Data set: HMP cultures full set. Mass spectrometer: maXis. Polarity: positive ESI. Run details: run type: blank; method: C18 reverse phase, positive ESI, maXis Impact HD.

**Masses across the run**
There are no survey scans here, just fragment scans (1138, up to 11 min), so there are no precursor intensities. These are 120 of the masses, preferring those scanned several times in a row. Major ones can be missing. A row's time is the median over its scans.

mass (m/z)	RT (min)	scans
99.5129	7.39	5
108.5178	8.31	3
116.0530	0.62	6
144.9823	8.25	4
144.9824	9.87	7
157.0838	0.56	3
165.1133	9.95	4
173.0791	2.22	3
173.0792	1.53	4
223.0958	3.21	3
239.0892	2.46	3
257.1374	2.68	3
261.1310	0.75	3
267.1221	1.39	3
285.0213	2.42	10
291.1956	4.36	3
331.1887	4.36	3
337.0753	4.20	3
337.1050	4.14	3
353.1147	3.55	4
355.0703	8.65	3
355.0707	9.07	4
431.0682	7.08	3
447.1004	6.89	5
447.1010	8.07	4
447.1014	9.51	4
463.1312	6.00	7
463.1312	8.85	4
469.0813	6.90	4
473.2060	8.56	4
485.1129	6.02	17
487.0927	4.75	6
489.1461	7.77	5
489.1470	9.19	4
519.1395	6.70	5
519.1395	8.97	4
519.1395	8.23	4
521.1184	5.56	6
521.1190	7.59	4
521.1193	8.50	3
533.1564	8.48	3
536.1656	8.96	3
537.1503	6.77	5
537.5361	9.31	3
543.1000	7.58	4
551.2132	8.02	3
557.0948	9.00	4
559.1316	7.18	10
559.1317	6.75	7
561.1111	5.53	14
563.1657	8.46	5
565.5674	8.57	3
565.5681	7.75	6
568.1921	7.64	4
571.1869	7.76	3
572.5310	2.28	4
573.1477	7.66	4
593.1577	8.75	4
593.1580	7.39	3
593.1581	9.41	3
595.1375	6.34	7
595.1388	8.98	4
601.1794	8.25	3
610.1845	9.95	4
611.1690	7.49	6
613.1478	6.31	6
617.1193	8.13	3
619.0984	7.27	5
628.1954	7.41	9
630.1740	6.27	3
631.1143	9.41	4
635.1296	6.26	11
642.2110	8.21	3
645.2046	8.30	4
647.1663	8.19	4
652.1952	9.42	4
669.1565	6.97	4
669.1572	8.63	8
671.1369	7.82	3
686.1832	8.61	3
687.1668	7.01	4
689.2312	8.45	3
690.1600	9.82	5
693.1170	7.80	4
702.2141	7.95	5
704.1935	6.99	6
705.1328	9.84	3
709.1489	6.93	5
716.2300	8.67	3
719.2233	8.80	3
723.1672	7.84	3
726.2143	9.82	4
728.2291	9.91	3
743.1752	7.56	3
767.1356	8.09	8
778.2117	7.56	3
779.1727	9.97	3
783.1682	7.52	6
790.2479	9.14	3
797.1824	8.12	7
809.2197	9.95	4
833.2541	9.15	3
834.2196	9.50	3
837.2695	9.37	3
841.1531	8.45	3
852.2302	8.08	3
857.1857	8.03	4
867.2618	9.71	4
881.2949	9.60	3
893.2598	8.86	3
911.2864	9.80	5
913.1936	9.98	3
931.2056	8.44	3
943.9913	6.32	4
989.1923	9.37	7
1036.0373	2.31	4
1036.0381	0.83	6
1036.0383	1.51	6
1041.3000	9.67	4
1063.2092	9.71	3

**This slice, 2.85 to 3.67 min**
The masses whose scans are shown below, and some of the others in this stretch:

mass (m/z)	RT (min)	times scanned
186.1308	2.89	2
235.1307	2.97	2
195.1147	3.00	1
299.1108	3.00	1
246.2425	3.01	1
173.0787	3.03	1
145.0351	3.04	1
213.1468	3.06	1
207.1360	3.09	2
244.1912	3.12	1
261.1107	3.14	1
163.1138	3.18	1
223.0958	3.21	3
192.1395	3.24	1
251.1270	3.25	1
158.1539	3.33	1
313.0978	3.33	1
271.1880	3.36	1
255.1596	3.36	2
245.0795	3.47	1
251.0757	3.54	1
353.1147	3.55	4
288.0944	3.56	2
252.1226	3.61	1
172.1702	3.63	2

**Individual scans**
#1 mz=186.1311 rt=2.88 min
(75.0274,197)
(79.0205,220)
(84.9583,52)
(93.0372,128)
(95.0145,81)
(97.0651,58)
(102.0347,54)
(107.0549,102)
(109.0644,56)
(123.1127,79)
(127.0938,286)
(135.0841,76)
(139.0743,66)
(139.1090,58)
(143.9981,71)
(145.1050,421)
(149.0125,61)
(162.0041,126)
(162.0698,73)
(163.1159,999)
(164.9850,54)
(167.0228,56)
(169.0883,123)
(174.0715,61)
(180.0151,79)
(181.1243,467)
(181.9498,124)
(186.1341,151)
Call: No annotation.

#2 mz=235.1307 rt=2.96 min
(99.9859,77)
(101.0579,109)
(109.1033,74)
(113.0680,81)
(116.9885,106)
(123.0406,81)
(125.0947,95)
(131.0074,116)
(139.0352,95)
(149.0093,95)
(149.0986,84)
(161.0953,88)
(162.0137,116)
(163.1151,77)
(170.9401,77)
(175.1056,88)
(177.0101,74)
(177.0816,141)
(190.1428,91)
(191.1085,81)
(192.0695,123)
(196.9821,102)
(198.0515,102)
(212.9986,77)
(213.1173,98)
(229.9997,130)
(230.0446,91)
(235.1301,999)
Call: Tentative composition C12H20NaO3+. This ion alone may not settle the call.

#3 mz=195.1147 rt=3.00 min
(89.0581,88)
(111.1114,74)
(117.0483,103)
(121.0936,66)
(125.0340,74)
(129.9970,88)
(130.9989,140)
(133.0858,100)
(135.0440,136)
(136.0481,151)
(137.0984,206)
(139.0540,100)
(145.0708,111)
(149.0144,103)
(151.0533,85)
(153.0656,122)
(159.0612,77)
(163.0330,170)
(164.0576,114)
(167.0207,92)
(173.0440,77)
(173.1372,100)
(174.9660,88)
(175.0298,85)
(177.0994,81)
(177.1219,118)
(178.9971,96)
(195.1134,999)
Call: Tentative composition C8H20O3P+. This spectrum alone may not be enough to confirm it. Some main peaks are unassigned, so the spectrum may be mixed.

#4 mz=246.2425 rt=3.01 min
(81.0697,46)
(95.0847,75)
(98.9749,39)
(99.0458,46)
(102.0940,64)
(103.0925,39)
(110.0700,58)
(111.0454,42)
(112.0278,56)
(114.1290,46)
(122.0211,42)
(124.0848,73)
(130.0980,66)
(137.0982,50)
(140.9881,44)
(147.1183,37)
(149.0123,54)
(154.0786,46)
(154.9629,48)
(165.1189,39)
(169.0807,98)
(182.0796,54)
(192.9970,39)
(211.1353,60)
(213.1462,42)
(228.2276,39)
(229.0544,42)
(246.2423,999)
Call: Tentative composition C14H32NO2+. This scan alone may not settle the call.

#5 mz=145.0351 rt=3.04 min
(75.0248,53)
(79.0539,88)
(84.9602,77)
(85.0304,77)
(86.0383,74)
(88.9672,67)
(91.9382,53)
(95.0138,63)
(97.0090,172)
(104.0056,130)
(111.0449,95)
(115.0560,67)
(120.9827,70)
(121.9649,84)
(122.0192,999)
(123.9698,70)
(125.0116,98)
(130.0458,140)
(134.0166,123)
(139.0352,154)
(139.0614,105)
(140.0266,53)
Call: No confident match or formula.

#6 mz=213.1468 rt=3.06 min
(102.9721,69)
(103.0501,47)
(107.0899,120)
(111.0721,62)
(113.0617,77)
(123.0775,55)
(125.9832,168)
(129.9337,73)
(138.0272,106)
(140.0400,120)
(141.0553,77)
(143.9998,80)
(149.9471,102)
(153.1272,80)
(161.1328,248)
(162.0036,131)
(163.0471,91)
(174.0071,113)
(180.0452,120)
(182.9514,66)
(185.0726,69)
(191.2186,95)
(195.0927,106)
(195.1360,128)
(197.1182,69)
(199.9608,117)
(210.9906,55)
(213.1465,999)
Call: Losses from the precursor: H2O to 195.1360.

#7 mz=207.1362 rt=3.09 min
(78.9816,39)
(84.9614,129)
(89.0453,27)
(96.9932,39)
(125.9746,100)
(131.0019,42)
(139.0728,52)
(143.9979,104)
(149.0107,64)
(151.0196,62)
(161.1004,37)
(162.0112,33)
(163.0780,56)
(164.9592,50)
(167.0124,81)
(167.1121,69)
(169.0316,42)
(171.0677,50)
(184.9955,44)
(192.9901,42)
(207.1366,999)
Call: Losses from the precursor: C5H8 to 139.0728. Tentative composition C13H19O2+. This spectrum alone may not be enough to confirm it.

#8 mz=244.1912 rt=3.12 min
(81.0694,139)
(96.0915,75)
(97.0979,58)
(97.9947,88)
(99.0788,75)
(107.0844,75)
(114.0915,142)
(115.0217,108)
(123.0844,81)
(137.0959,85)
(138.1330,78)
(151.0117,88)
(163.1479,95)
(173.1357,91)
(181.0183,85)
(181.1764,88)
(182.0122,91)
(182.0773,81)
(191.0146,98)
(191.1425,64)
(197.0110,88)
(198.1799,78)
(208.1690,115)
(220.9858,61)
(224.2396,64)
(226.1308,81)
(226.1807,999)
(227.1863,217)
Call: Losses from the precursor: H2O to 226.1807, 2 H2O to 208.1690. Peaks explained: 226.1807 C13H24NO2+, 208.1690 C13H22NO+, 114.0915 C6H12NO+, 81.0694 C6H9+. Likely formula C13H25NO3 ([M+H]+, ion C13H26NO3+). Confidence 0.84.

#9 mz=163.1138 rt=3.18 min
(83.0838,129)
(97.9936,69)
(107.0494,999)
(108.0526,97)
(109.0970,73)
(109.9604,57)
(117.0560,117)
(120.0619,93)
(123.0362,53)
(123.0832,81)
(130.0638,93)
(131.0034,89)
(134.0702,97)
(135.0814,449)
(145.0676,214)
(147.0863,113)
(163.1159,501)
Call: Losses from the precursor: C2H4 to 135.0814. Small ions: 107.0494 C7H7O+.

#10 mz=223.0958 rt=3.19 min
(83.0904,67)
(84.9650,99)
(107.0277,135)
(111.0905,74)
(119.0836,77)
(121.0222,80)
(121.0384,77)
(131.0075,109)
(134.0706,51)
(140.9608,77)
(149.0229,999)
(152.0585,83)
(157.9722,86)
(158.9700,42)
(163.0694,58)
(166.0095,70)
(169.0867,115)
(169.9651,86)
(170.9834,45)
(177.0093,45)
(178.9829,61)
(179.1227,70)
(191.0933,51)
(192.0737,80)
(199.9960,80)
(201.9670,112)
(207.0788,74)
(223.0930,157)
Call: Fragment formulas: 169.0867 C9H13O3+, 149.0229 C8H5O3+. Likely formula C12H14O4 ([M+H]+, ion C12H15O4+). Confidence 0.86.
Candidates for C12H14O4 [M+H]+, with the chance of each:
- Diethyl phthalate, CCOC(=O)c1ccccc1C(=O)OCC (0.26)
- Monobutyl phthalate, CCCCOC(=O)c1ccccc1C(=O)O (0.03)
- none of these (0.71)

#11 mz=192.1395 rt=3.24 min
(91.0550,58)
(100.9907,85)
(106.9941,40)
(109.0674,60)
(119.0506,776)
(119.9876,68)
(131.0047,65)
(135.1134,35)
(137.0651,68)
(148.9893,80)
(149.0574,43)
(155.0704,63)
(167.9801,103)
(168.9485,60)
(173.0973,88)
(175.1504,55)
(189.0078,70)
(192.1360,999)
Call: Tentative composition C12H18NO+.

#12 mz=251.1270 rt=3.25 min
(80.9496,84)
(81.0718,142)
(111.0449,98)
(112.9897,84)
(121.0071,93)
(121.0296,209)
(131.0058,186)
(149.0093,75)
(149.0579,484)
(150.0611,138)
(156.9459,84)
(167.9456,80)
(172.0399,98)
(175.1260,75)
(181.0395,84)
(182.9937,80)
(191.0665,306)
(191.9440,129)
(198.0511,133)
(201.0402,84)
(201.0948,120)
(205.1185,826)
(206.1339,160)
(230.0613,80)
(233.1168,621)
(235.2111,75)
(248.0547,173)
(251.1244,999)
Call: Losses from the precursor: H2O to 233.1168. Small ions: 111.0449 C6H7O2+.

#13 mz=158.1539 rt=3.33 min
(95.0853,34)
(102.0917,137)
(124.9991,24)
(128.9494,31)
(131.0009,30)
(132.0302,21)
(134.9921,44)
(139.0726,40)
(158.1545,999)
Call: Losses from the precursor: C4H8 to 102.0917. Likely formula C9H19NO ([M+H]+, ion C9H20NO+).

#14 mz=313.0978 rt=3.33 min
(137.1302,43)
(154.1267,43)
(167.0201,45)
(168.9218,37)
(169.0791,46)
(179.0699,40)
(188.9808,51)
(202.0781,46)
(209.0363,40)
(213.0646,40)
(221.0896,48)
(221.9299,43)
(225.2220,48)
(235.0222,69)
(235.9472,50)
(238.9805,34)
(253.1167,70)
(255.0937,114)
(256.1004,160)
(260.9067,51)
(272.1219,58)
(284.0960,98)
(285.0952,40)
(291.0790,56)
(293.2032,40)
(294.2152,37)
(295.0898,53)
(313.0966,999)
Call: Tentative composition C20H13N2O2+.

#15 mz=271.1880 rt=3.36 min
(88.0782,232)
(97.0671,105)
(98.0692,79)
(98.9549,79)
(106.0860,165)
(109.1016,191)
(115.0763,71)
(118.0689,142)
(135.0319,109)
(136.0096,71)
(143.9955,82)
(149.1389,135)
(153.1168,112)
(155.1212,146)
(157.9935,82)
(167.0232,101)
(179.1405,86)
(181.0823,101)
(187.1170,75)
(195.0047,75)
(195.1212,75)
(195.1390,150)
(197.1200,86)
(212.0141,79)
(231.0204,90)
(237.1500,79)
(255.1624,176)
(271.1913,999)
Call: Small ions: 149.1389 C5H17N4O+, 106.0860 C4H12NO2+.

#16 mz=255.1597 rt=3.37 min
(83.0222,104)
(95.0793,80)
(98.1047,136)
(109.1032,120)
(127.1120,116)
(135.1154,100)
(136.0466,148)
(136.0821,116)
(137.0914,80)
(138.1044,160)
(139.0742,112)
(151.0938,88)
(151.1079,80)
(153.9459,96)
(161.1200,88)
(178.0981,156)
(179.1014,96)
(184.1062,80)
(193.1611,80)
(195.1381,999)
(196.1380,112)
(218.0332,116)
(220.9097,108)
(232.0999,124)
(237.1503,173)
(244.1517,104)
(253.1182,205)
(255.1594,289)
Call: Losses from the precursor: C2H4O2 to 195.1381. Peaks explained: 195.1381 C12H19O2+, 139.0742 C8H11O2+, 135.1154 C10H15+, 127.1120 C8H15O+. Tentative composition C14H23O4+. Confidence 0.70.

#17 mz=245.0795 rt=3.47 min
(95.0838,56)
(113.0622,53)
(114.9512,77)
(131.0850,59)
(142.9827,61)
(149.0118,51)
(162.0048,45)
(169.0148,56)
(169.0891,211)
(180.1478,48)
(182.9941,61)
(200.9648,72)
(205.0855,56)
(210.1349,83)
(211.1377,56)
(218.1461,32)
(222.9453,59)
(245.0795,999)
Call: Tentative composition C12H14NaO4+. This scan alone may not settle the call.

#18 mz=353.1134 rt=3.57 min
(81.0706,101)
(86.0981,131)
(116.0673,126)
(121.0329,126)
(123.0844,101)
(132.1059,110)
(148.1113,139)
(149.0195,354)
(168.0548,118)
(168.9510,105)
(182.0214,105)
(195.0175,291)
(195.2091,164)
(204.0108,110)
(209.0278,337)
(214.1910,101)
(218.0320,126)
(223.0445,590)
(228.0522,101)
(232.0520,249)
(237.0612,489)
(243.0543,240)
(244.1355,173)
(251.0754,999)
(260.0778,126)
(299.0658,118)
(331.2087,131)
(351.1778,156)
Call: Likely calcium adduct ion: CaC15H23NO6+. This scan alone may not settle the call. Confidence 0.83.

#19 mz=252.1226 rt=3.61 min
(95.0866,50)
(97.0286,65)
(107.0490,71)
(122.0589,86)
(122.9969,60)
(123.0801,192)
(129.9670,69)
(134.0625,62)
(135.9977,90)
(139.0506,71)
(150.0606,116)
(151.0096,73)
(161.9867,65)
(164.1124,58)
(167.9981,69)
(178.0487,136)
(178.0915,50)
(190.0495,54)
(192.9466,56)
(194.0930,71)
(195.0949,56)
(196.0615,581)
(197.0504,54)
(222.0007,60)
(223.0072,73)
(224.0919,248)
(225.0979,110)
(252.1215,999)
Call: Losses from the precursor: C2H4 to 224.0919, C5H7NO3 to 123.0801. Likely formula C13H17NO4 ([M+H]+, ion C13H18NO4+).

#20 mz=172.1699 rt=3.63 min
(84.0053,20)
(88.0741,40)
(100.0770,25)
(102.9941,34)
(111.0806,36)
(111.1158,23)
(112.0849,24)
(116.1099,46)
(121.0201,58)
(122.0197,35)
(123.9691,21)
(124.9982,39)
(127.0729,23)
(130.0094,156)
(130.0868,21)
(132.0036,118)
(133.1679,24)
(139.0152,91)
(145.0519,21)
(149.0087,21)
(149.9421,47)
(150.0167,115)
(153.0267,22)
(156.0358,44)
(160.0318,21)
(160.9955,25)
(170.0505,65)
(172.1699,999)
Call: Tentative composition C10H22NO+.

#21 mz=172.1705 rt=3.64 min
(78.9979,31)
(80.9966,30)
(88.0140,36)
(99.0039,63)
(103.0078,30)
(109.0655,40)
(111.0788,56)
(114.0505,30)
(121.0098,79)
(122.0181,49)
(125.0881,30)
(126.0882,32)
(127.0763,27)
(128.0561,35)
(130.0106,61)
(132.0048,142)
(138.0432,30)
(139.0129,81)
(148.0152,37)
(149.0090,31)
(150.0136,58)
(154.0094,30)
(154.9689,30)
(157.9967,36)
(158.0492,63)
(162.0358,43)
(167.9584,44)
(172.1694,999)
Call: Tentative composition C10H22NO+. This scan alone may not settle the call.

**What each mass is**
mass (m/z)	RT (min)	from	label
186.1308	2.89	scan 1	unassigned
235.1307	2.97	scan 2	tentatively C12H20NaO3+
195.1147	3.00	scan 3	tentatively C8H20O3P+ (the spectrum may be mixed)
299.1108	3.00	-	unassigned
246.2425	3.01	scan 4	tentatively C14H32NO2+
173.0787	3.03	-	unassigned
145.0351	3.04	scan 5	unassigned
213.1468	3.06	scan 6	unassigned
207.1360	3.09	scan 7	tentatively C13H19O2+
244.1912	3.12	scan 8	probably C13H25NO3 [M+H]+
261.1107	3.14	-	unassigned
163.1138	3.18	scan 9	unassigned
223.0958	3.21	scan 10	probably C12H14O4 [M+H]+
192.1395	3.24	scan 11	tentatively C12H18NO+
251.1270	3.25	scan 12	unassigned
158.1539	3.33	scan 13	probably C9H19NO [M+H]+
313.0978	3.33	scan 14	tentatively C20H13N2O2+
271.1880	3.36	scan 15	unassigned
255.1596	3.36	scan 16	tentatively C14H23O4+
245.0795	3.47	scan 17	tentatively C12H14NaO4+
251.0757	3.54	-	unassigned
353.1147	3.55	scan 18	probably a calcium adduct ion
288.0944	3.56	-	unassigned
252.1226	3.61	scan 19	probably C13H17NO4 [M+H]+
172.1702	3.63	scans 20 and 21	tentatively C10H22NO+